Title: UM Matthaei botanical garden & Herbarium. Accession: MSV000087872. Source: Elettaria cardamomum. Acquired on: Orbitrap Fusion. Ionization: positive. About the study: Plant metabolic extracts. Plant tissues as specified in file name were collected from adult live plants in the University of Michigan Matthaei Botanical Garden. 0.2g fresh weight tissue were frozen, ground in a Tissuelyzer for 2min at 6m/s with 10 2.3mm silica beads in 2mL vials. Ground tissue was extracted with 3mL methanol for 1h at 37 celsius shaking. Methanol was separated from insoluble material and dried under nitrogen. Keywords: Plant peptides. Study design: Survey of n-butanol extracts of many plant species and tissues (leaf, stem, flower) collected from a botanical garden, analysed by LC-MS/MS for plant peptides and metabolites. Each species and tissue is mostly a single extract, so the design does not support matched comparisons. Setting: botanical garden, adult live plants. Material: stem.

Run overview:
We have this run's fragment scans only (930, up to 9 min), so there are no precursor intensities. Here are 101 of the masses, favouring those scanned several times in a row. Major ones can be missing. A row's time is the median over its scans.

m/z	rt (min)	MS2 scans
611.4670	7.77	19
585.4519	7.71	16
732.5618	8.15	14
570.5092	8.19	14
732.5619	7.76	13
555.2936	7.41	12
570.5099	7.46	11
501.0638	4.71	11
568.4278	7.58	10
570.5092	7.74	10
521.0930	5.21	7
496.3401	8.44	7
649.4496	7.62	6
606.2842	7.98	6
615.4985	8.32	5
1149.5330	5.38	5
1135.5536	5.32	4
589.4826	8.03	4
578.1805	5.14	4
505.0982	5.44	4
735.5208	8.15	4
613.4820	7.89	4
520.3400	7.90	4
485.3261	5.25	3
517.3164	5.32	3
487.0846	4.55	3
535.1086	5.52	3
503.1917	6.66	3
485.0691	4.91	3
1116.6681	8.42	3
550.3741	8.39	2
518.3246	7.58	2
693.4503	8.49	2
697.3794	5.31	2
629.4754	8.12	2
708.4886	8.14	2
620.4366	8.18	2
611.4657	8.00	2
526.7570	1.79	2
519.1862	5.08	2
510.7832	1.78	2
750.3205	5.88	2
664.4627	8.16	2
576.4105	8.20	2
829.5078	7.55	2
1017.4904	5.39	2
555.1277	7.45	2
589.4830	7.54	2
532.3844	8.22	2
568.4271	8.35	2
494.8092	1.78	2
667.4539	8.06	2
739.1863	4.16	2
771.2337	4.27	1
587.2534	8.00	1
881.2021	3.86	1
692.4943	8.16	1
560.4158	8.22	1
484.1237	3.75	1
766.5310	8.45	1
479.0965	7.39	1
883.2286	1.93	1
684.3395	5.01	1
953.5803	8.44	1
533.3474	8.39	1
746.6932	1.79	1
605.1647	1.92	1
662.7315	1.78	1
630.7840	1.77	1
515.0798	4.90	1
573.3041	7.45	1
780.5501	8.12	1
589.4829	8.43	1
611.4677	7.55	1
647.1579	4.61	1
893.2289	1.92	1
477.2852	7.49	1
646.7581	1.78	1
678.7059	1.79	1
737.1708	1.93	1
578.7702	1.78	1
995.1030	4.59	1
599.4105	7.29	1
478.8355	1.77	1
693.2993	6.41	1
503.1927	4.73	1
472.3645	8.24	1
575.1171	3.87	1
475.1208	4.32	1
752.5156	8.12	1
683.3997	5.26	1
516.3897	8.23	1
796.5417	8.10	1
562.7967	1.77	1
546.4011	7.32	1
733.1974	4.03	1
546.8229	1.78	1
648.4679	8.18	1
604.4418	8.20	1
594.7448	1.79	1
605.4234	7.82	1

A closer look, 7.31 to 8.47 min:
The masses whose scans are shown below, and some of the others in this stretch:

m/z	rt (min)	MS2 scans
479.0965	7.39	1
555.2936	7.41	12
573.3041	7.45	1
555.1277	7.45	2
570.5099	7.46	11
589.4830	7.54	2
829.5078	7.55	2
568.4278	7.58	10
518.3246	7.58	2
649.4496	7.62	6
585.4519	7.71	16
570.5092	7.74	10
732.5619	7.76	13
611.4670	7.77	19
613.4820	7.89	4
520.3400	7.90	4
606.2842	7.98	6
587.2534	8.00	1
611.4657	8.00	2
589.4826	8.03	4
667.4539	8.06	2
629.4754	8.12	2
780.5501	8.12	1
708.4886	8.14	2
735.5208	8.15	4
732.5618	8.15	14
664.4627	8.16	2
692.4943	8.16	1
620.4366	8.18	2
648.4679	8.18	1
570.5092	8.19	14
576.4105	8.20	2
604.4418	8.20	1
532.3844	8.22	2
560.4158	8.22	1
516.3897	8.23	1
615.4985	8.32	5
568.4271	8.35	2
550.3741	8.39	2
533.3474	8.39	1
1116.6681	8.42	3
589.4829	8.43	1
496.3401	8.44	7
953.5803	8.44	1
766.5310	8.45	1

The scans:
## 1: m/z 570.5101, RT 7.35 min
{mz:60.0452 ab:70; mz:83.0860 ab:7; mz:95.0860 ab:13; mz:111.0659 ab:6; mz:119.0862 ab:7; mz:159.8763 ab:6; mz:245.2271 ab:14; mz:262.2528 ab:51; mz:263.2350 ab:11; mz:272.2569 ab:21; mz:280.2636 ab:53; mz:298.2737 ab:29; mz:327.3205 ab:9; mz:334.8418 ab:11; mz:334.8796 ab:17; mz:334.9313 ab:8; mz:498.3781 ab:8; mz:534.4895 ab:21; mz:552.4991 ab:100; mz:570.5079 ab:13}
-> C34H68NO5+; most likely C34H67NO5 as [M+H]+. No structure assigned.
Fragment ions:
- 570.5079 C34H68NO5+ (precursor)
- 552.4991 C34H66NO4+ loss of H2O
- 534.4895 C34H64NO3+ loss of 2 H2O
- 298.2737 C18H36NO2+
- 280.2636 C18H34NO+
- 262.2528 C18H32N+
- 245.2271 C18H29+
- 119.0862 C9H11+
- 95.0860 C7H11+
- 83.0860 C6H11+
- 60.0452 C2H6NO+

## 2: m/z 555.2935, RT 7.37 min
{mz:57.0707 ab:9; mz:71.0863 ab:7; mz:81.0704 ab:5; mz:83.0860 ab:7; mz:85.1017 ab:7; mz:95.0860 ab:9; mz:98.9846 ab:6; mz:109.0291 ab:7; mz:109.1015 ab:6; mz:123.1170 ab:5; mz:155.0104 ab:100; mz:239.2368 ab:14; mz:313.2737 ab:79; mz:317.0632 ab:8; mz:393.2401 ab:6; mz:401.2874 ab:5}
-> Likely the lipid LPI 16:0 (C25H49O12P, [M+H-H2O]+).
Fragment ions:
- 393.2401 C19H38O6P+
- 317.0632 C9H18O10P+
- 313.2737 C19H37O3+
- 239.2368 C16H31O+
- 155.0104 C3H8O5P+
- 123.1170 C9H15+
- 109.1015 C8H13+
- 109.0291 C6H5O2+
- 98.9846 H4O4P+
- 95.0860 C7H11+
- 85.1017 C6H13+
- 83.0860 C6H11+
- 81.0704 C6H9+
- 71.0863 C5H11+
- 57.0707 C4H9+

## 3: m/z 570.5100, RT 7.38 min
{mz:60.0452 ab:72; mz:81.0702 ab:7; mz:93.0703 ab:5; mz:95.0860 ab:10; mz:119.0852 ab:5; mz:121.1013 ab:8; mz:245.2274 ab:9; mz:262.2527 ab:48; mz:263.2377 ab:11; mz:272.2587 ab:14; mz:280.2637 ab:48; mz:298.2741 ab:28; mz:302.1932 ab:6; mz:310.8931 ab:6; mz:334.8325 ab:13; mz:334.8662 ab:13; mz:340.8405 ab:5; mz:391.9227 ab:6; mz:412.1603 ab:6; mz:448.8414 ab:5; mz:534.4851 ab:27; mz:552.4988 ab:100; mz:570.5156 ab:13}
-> C34H68NO5+; most likely C34H67NO5 as [M+H]+. No structure assigned.
Fragment ions:
- 570.5156 C34H68NO5+ (precursor)
- 552.4988 C34H66NO4+ loss of H2O
- 298.2741 C18H36NO2+
- 280.2637 C18H34NO+
- 272.2587 C16H34NO2+
- 263.2377 C18H31O+
- 262.2527 C18H32N+
- 245.2274 C18H29+
- 121.1013 C9H13+
- 119.0852 C9H11+
- 95.0860 C7H11+
- 93.0703 C7H9+
- 81.0702 C6H9+
- 60.0452 C2H6NO+

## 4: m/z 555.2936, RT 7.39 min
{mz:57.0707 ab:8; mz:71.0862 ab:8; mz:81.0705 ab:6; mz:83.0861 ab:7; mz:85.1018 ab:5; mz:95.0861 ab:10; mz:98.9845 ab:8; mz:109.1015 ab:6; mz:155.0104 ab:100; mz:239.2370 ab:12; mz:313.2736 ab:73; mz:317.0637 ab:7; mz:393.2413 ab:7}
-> Likely the lipid LPI 16:0 (C25H49O12P, [M+H-H2O]+).
Fragment ions:
- 393.2413 C19H38O6P+
- 317.0637 C9H18O10P+
- 313.2736 C19H37O3+
- 239.2370 C16H31O+
- 155.0104 C3H8O5P+
- 109.1015 C8H13+
- 98.9845 H4O4P+
- 95.0861 C7H11+
- 85.1018 C6H13+
- 83.0861 C6H11+
- 81.0705 C6H9+
- 71.0862 C5H11+
- 57.0707 C4H9+

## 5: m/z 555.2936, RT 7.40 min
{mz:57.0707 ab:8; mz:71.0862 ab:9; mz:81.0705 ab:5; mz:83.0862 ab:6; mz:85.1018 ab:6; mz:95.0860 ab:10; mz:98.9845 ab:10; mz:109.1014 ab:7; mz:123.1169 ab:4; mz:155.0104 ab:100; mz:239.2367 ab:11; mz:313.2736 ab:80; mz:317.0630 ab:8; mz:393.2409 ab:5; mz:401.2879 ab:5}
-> Likely the lipid LPI 16:0 (C25H49O12P, [M+H-H2O]+).
Fragment ions:
- 393.2409 C19H38O6P+
- 317.0630 C9H18O10P+
- 313.2736 C19H37O3+
- 239.2367 C16H31O+
- 155.0104 C3H8O5P+
- 123.1169 C9H15+
- 109.1014 C8H13+
- 98.9845 H4O4P+
- 95.0860 C7H11+
- 85.1018 C6H13+
- 83.0862 C6H11+
- 81.0705 C6H9+
- 71.0862 C5H11+
- 57.0707 C4H9+

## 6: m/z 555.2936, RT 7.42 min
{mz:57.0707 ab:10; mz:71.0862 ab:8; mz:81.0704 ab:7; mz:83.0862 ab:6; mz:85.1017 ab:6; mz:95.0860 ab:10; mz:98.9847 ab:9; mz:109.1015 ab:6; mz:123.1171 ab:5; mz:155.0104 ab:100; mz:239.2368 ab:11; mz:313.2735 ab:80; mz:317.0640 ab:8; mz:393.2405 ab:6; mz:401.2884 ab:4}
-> Likely the lipid LPI 16:0 (C25H49O12P, [M+H-H2O]+).
Fragment ions:
- 401.2884 C22H41O6+
- 393.2405 C19H38O6P+
- 317.0640 C9H18O10P+
- 313.2735 C19H37O3+
- 239.2368 C16H31O+
- 155.0104 C3H8O5P+
- 123.1171 C9H15+
- 109.1015 C8H13+
- 98.9847 H4O4P+
- 95.0860 C7H11+
- 85.1017 C6H13+
- 83.0862 C6H11+
- 81.0704 C6H9+
- 71.0862 C5H11+
- 57.0707 C4H9+

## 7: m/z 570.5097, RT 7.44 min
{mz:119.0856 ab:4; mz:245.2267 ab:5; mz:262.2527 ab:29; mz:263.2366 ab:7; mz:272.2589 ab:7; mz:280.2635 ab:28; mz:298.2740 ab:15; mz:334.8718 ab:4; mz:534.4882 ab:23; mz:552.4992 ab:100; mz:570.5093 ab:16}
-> C34H68NO5+; most likely C34H67NO5 as [M+H]+. No structure assigned.
Fragment ions:
- 570.5093 C34H68NO5+ (precursor)
- 552.4992 C34H66NO4+ loss of H2O
- 534.4882 C34H64NO3+ loss of 2 H2O
- 298.2740 C18H36NO2+
- 280.2635 C18H34NO+
- 272.2589 C16H34NO2+
- 263.2366 C18H31O+
- 262.2527 C18H32N+
- 245.2267 C18H29+
- 119.0856 C9H11+

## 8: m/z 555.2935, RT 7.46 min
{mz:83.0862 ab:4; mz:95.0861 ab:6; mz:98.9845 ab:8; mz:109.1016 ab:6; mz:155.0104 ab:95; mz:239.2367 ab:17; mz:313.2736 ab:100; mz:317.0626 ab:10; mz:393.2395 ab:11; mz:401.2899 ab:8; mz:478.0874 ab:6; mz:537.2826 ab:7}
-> Likely the lipid LPI 16:0 (C25H49O12P, [M+H-H2O]+).
Fragment ions:
- 537.2826 C25H46O10P+ loss of H2O
- 401.2899 C22H41O6+
- 393.2395 C19H38O6P+
- 317.0626 C9H18O10P+
- 313.2736 C19H37O3+
- 239.2367 C16H31O+
- 155.0104 C3H8O5P+
- 109.1016 C8H13+
- 98.9845 H4O4P+
- 95.0861 C7H11+
- 83.0862 C6H11+

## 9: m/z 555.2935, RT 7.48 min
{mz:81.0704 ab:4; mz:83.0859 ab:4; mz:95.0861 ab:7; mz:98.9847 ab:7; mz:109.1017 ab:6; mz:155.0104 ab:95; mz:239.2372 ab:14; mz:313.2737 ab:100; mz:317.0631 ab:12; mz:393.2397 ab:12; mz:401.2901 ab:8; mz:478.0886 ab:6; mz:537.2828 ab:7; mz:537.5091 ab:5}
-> Likely the lipid LPI 16:0 (C25H49O12P, [M+H-H2O]+).
Fragment ions:
- 537.2828 C25H46O10P+ loss of H2O
- 401.2901 C22H41O6+
- 393.2397 C19H38O6P+
- 317.0631 C9H18O10P+
- 313.2737 C19H37O3+
- 239.2372 C16H31O+
- 155.0104 C3H8O5P+
- 109.1017 C8H13+
- 98.9847 H4O4P+
- 95.0861 C7H11+
- 83.0859 C6H11+
- 81.0704 C6H9+

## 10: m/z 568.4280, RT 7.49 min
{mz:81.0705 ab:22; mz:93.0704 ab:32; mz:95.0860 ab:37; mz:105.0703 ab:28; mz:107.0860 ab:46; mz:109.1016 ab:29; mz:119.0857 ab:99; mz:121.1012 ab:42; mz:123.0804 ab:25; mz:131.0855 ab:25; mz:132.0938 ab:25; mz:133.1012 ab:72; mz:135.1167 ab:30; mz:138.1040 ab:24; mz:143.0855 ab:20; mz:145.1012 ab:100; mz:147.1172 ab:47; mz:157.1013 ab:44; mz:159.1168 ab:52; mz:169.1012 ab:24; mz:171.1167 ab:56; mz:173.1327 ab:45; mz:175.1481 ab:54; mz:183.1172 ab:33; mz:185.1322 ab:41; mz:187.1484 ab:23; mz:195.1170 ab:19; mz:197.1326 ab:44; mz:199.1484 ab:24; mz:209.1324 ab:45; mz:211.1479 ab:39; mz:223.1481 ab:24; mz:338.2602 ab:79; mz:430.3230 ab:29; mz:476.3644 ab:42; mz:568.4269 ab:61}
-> Ranked ion formulas (unconfirmed): C36H59NO2P+, score 0.14. Fragments with one fitting formula: 173.1327 C13H17+, 171.1167 C13H15+, 169.1012 C13H13+, 159.1168 C12H15+, 157.1013 C12H13+, 147.1172 C11H15+, 145.1012 C11H13+, 143.0855 C11H11+, 135.1167 C10H15+, 133.1012 C10H13+, 131.0855 C10H11+, 121.1012 C9H13+, 119.0857 C9H11+, 109.1016 C8H13+, 107.0860 C8H11+, 105.0703 C8H9+, 95.0860 C7H11+, 93.0704 C7H9+, 81.0705 C6H9+.

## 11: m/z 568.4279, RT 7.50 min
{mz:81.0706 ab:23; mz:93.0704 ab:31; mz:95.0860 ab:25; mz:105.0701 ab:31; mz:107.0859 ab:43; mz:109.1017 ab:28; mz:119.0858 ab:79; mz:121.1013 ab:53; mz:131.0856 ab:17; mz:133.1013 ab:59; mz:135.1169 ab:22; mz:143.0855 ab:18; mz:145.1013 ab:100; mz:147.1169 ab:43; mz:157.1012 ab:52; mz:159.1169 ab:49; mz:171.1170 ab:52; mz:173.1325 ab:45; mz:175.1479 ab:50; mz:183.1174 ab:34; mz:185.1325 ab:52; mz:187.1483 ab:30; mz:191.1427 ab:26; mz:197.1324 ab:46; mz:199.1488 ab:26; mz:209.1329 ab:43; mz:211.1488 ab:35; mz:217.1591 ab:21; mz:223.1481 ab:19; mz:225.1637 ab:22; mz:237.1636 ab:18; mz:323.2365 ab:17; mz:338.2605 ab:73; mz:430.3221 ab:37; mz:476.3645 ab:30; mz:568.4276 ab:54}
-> Ranked ion formulas (unconfirmed): C36H59NO2P+, score 0.14. Fragments with one fitting formula: 173.1325 C13H17+, 171.1170 C13H15+, 159.1169 C12H15+, 157.1012 C12H13+, 147.1169 C11H15+, 145.1013 C11H13+, 143.0855 C11H11+, 135.1169 C10H15+, 133.1013 C10H13+, 131.0856 C10H11+, 121.1013 C9H13+, 119.0858 C9H11+, 109.1017 C8H13+, 107.0859 C8H11+, 105.0701 C8H9+, 95.0860 C7H11+, 93.0704 C7H9+, 81.0706 C6H9+.

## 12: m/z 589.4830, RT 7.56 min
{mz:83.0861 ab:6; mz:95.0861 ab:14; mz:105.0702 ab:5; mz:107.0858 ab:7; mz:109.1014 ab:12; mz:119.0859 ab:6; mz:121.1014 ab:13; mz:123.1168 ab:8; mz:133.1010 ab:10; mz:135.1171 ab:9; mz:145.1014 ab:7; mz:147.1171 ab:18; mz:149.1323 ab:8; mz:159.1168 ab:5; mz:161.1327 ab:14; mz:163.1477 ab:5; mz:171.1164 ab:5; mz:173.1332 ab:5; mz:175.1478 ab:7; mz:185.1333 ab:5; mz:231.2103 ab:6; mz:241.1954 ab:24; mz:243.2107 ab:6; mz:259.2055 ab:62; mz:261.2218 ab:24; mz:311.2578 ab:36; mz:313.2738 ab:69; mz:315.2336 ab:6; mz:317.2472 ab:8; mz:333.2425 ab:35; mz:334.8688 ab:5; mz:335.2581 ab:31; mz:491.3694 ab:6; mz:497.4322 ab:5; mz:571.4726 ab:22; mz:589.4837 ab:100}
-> C37H65O5+; most likely C37H64O5 as [M+H]+. No structure assigned. Class: Glycerolipids.
Fragment ions:
- 589.4837 C37H65O5+ (precursor)
- 571.4726 C37H63O4+ loss of H2O
- 335.2581 C21H35O3+
- 333.2425 C21H33O3+
- 317.2472 C21H33O2+
- 315.2336 C21H31O2+
- 313.2738 C19H37O3+
- 311.2578 C19H35O3+
- 261.2218 C18H29O+
- 259.2055 C18H27O+
- 243.2107 C18H27+
- 241.1954 C18H25+
- 231.2103 C17H27+
- 185.1333 C14H17+
- 175.1478 C13H19+
- 173.1332 C13H17+
- 171.1164 C13H15+
- 163.1477 C12H19+
- 161.1327 C12H17+
- 159.1168 C12H15+
- 149.1323 C11H17+
- 147.1171 C11H15+
- 145.1014 C11H13+
- 135.1171 C10H15+
- 133.1010 C10H13+
- 123.1168 C9H15+
- 121.1014 C9H13+
- 119.0859 C9H11+
- 109.1014 C8H13+
- 107.0858 C8H11+
- 105.0702 C8H9+
- 95.0861 C7H11+
- 83.0861 C6H11+

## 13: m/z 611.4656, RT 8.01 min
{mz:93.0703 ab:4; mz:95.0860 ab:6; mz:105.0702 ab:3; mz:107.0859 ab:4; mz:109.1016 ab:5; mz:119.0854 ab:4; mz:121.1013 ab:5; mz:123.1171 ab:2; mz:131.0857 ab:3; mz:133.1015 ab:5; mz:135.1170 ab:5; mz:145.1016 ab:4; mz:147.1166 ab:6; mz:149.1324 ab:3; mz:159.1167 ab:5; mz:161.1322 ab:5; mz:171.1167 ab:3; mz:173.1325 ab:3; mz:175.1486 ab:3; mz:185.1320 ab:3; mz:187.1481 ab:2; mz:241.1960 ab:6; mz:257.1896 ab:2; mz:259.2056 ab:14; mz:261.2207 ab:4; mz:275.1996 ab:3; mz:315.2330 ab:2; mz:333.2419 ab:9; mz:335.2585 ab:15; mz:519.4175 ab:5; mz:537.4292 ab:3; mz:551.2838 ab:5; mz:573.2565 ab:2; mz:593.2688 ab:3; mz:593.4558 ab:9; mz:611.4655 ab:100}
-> Composition C39H63O5+; not identified further.
Fragment ions:
- 611.4655 C39H63O5+ (precursor)
- 593.4558 C39H61O4+ loss of H2O
- 537.4292 C36H57O3+ loss of C3H6O2
- 519.4175 C36H55O2+ loss of C3H8O3
- 335.2585 C21H35O3+
- 333.2419 C21H33O3+
- 315.2330 C21H31O2+
- 275.1996 C18H27O2+
- 261.2207 C18H29O+
- 259.2056 C18H27O+
- 257.1896 C18H25O+
- 241.1960 C18H25+
- 187.1481 C14H19+
- 185.1320 C14H17+
- 175.1486 C13H19+
- 173.1325 C13H17+
- 171.1167 C13H15+
- 161.1322 C12H17+
- 159.1167 C12H15+
- 149.1324 C11H17+
- 147.1166 C11H15+
- 145.1016 C11H13+
- 135.1170 C10H15+
- 133.1015 C10H13+
- 131.0857 C10H11+
- 123.1171 C9H15+
- 121.1013 C9H13+
- 119.0854 C9H11+
- 109.1016 C8H13+
- 107.0859 C8H11+
- 105.0702 C8H9+
- 95.0860 C7H11+
- 93.0703 C7H9+

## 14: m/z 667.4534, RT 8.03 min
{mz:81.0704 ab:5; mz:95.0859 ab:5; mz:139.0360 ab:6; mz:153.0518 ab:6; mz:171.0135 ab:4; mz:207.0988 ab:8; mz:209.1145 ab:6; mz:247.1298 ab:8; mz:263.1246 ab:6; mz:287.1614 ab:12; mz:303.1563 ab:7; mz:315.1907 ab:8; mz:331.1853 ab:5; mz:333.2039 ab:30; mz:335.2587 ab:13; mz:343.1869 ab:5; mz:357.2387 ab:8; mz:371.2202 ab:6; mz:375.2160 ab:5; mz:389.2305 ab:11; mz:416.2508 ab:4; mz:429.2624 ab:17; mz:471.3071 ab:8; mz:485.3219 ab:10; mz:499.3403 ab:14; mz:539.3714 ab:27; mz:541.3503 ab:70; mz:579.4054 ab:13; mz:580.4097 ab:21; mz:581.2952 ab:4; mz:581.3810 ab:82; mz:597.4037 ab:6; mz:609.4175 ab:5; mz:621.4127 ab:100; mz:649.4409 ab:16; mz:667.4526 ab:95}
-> C39H64NaO7+; most likely C39H64O7 as [M+Na]+. No structure assigned.
Fragment ions:
- 667.4526 C39H64NaO7+ (precursor)
- 621.4127 C37H58NaO6+ loss of C2H6O
- 581.3810 C34H54NaO6+ loss of C5H10O
- 485.3219 C28H46NaO5+
- 471.3071 C27H44NaO5+
- 389.2305 C21H34NaO5+
- 357.2387 C21H34NaO3+
- 343.1869 C19H28NaO4+
- 335.2587 C21H35O3+
- 333.2039 C18H30NaO4+
- 303.1563 C16H24NaO4+
- 287.1614 C16H24NaO3+
- 263.1246 C13H20NaO4+
- 247.1298 C13H20NaO3+
- 209.1145 C10H18NaO3+
- 207.0988 C10H16NaO3+
- 153.0518 C6H10NaO3+
- 139.0360 C5H8NaO3+
- 95.0859 C7H11+
- 81.0704 C6H9+

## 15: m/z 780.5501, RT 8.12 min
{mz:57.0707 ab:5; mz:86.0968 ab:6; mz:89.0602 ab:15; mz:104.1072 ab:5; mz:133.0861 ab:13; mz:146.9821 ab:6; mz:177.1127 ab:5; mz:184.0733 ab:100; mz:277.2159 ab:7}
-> Likely the lipid PC 36:5 (C44H78NO8P, [M+H]+).
Fragment ions:
- 277.2159 C18H29O2+
- 184.0733 C5H15NO4P+
- 104.1072 C5H14NO+
- 86.0968 C5H12N+
- 57.0707 C4H9+

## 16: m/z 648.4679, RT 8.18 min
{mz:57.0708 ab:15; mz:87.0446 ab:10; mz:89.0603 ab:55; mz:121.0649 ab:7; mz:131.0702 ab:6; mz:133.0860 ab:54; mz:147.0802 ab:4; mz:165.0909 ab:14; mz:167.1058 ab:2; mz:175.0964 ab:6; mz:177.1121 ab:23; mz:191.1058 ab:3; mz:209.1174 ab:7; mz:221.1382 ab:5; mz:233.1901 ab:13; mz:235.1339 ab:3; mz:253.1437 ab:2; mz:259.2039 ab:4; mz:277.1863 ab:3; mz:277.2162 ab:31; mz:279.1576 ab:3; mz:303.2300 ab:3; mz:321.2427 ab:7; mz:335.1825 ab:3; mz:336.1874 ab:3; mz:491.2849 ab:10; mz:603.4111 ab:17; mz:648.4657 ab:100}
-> C34H66NO10+; most likely C34H62O10 as [M+NH4]+. No structure assigned. Class: Benzene and substituted derivatives.
Candidates for C34H62O10 [M+NH4]+, with the chance of each:
- CCOCCOCCOCCOCCOCCOCCOCCOCCOCCOc1ccc(C(C)(C)CC(C)(C)C)cc1 (in silico), p=0.19
- something else, p=0.81
Fragment ions:
- 648.4657 C34H66NO10+ (precursor)
- 603.4111 C32H59O10+ loss of C2H7N
- 491.2849 C24H43O10+
- 321.2427 C20H33O3+
- 277.2162 C18H29O2+
- 253.1437 C14H21O4+
- 235.1339 C14H19O3+
- 233.1901 C16H25O+
- 209.1174 C12H17O3+
- 175.0964 C8H15O4+
- 165.0909 C10H13O2+
- 147.0802 C10H11O+
- 131.0702 C6H11O3+
- 121.0649 C8H9O+
- 87.0446 C4H7O2+
- 57.0708 C4H9+

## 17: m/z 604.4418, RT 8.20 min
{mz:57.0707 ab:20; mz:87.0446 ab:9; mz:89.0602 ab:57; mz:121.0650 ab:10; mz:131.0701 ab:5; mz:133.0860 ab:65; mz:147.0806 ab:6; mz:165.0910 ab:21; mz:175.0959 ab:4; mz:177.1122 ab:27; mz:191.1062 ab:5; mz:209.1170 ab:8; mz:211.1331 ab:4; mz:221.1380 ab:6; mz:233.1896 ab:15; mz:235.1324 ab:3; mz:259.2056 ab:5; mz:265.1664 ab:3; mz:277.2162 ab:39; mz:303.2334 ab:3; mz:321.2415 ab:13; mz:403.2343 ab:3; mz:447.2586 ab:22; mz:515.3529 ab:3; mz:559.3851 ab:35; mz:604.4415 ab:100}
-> C32H62NO9+; most likely C32H58O9 as [M+NH4]+. No structure assigned. Class: Benzene and substituted derivatives.
Candidates for C32H58O9 [M+NH4]+, with the chance of each:
- CCOCCOCCOCCOCCOCCOCCOCCOCCOc1ccc(C(C)(C)CC(C)(C)C)cc1 (in silico), p=0.18
- something else, p=0.82
Fragment ions:
- 604.4415 C32H62NO9+ (precursor)
- 559.3851 C30H55O9+ loss of C2H7N
- 447.2586 C22H39O9+
- 403.2343 C20H35O8+
- 321.2415 C20H33O3+
- 303.2334 C20H31O2+
- 277.2162 C18H29O2+
- 259.2056 C18H27O+
- 235.1324 C14H19O3+
- 233.1896 C16H25O+
- 211.1331 C12H19O3+
- 209.1170 C12H17O3+
- 191.1062 C12H15O2+
- 175.0959 C8H15O4+
- 165.0910 C10H13O2+
- 147.0806 C10H11O+
- 131.0701 C6H11O3+
- 121.0650 C8H9O+
- 87.0446 C4H7O2+
- 57.0707 C4H9+

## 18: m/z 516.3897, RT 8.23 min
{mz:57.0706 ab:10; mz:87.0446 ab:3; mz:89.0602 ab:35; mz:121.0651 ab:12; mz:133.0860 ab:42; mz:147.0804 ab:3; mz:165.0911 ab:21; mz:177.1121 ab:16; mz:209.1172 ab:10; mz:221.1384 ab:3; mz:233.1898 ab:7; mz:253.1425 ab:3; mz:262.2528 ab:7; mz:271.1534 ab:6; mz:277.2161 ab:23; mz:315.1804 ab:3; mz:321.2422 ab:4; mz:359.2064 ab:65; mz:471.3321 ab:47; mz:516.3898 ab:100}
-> C28H54NO7+; most likely C28H50O7 as [M+NH4]+. No structure assigned.
Fragment ions:
- 516.3898 C28H54NO7+ (precursor)
- 471.3321 C26H47O7+ loss of C2H7N
- 359.2064 C18H31O7+
- 315.1804 C16H27O6+
- 277.2161 C18H29O2+
- 271.1534 C14H23O5+
- 262.2528 C18H32N+
- 253.1425 C14H21O4+
- 233.1898 C16H25O+
- 209.1172 C12H17O3+
- 165.0911 C10H13O2+
- 147.0804 C10H11O+
- 121.0651 C8H9O+
- 87.0446 C4H7O2+
- 57.0706 C4H9+

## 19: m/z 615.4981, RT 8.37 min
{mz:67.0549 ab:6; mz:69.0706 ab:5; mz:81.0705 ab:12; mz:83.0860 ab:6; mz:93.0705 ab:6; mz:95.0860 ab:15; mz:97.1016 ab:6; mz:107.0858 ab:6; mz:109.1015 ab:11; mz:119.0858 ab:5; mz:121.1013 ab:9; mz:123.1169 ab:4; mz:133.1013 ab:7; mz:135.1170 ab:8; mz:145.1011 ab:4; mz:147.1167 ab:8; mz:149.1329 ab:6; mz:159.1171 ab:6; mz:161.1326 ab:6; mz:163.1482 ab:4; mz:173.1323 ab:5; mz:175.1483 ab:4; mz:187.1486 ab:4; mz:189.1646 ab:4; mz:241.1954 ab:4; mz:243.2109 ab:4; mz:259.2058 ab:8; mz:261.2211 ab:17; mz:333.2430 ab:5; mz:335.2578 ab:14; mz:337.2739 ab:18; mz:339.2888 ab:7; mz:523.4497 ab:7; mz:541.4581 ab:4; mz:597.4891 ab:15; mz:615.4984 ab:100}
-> C39H67O5+; most likely C39H66O5 as [M+H]+. No structure assigned. Class: Glycerolipids.
Fragment ions:
- 615.4984 C39H67O5+ (precursor)
- 597.4891 C39H65O4+ loss of H2O
- 523.4497 C36H59O2+ loss of C3H8O3
- 339.2888 C21H39O3+
- 337.2739 C21H37O3+
- 335.2578 C21H35O3+
- 333.2430 C21H33O3+
- 261.2211 C18H29O+
- 259.2058 C18H27O+
- 243.2109 C18H27+
- 241.1954 C18H25+
- 189.1646 C14H21+
- 187.1486 C14H19+
- 175.1483 C13H19+
- 173.1323 C13H17+
- 163.1482 C12H19+
- 161.1326 C12H17+
- 159.1171 C12H15+
- 149.1329 C11H17+
- 147.1167 C11H15+
- 145.1011 C11H13+
- 135.1170 C10H15+
- 133.1013 C10H13+
- 123.1169 C9H15+
- 121.1013 C9H13+
- 119.0858 C9H11+
- 109.1015 C8H13+
- 107.0858 C8H11+
- 97.1016 C7H13+
- 95.0860 C7H11+
- 93.0705 C7H9+
- 83.0860 C6H11+
- 81.0705 C6H9+
- 69.0706 C5H9+
- 67.0549 C5H7+

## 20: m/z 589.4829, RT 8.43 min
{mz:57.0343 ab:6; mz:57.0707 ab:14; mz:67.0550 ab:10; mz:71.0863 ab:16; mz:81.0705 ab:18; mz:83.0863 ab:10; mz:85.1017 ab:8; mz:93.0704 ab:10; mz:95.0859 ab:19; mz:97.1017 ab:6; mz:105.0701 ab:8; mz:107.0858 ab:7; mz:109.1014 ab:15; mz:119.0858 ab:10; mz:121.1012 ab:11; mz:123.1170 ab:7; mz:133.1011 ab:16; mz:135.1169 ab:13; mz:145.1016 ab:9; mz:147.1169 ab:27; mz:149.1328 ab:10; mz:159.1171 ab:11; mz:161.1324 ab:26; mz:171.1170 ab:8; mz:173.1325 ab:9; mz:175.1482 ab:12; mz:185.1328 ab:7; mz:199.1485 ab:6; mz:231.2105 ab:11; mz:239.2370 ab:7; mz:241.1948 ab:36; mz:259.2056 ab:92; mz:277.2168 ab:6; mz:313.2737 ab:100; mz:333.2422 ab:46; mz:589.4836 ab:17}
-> C37H65O5+; most likely C37H64O5 as [M+H]+. No structure assigned. Class: Glycerolipids.
Fragment ions:
- 589.4836 C37H65O5+ (precursor)
- 333.2422 C21H33O3+
- 313.2737 C19H37O3+
- 277.2168 C18H29O2+
- 259.2056 C18H27O+
- 241.1948 C18H25+
- 239.2370 C16H31O+
- 231.2105 C17H27+
- 199.1485 C15H19+
- 185.1328 C14H17+
- 175.1482 C13H19+
- 173.1325 C13H17+
- 171.1170 C13H15+
- 161.1324 C12H17+
- 159.1171 C12H15+
- 149.1328 C11H17+
- 147.1169 C11H15+
- 145.1016 C11H13+
- 135.1169 C10H15+
- 133.1011 C10H13+
- 123.1170 C9H15+
- 121.1012 C9H13+
- 119.0858 C9H11+
- 109.1014 C8H13+
- 107.0858 C8H11+
- 105.0701 C8H9+
- 97.1017 C7H13+
- 95.0859 C7H11+
- 93.0704 C7H9+
- 85.1017 C6H13+
- 83.0863 C6H11+
- 81.0705 C6H9+
- 71.0863 C5H11+
- 67.0550 C5H7+
- 57.0707 C4H9+
- 57.0343 C3H5O+

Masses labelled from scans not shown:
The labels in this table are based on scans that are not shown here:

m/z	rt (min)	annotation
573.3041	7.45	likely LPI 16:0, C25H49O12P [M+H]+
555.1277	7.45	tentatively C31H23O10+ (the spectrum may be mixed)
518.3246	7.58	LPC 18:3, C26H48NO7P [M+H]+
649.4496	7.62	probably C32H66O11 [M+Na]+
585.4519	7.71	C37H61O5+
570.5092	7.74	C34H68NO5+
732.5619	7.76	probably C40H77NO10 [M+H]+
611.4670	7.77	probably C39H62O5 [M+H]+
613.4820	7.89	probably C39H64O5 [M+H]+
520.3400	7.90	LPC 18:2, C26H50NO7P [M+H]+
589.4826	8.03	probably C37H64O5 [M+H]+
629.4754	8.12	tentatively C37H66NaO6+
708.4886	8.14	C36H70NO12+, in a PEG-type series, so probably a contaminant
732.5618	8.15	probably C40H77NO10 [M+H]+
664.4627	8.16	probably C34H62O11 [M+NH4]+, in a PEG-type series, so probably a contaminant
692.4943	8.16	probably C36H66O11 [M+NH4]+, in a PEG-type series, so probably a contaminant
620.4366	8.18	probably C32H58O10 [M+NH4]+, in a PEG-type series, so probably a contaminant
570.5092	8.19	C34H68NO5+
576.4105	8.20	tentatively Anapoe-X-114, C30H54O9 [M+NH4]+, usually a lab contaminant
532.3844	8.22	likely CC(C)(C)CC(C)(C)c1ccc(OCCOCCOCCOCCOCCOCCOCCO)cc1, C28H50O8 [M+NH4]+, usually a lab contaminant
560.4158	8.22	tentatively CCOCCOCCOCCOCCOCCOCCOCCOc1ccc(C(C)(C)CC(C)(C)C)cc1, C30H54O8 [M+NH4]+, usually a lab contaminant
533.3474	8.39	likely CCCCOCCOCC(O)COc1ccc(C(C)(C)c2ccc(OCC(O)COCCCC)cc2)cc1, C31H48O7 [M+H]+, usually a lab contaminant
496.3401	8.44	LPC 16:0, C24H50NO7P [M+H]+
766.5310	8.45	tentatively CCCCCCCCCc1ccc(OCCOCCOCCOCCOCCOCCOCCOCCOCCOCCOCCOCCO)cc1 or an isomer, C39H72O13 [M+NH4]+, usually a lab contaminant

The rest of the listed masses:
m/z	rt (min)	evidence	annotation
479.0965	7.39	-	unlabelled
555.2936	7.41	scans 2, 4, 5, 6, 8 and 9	likely LPI 16:0, C25H49O12P [M+H-H2O]+
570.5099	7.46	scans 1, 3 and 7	probably C34H67NO5 [M+H]+
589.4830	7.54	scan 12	probably C37H64O5 [M+H]+
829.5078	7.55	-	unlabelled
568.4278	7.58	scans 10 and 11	unlabelled
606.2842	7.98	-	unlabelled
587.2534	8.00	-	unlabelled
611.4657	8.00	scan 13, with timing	C39H63O5+, though it may just be [M+Na]+ of the molecule that gives 589.4826 (C37H64O5)
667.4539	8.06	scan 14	probably C39H64O7 [M+Na]+
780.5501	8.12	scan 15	likely PC 36:5, C44H78NO8P [M+H]+
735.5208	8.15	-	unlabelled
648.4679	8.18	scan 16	probably C34H62O10 [M+NH4]+, in a PEG-type series, so probably a contaminant
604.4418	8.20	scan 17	probably C32H58O9 [M+NH4]+, in a PEG-type series, so probably a contaminant
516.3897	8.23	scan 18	probably C28H50O7 [M+NH4]+, in a PEG-type series, so probably a contaminant
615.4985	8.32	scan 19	probably C39H66O5 [M+H]+
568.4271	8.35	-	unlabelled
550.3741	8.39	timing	probably [M+NH4]+ of the molecule that gives 533.3474 (C31H48O7), usually a lab contaminant
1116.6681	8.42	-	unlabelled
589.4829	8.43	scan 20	probably C37H64O5 [M+H]+
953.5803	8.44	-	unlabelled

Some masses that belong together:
- At 8.39 min, 2 masses probably come from one molecule, likely CCCCOCCOCC(O)COc1ccc(C(C)(C)c2ccc(OCC(O)COCCCC)cc2)cc1 (C31H48O7), usually a lab contaminant: 533.3474 [M+H]+ and 550.3741 [M+NH4]+.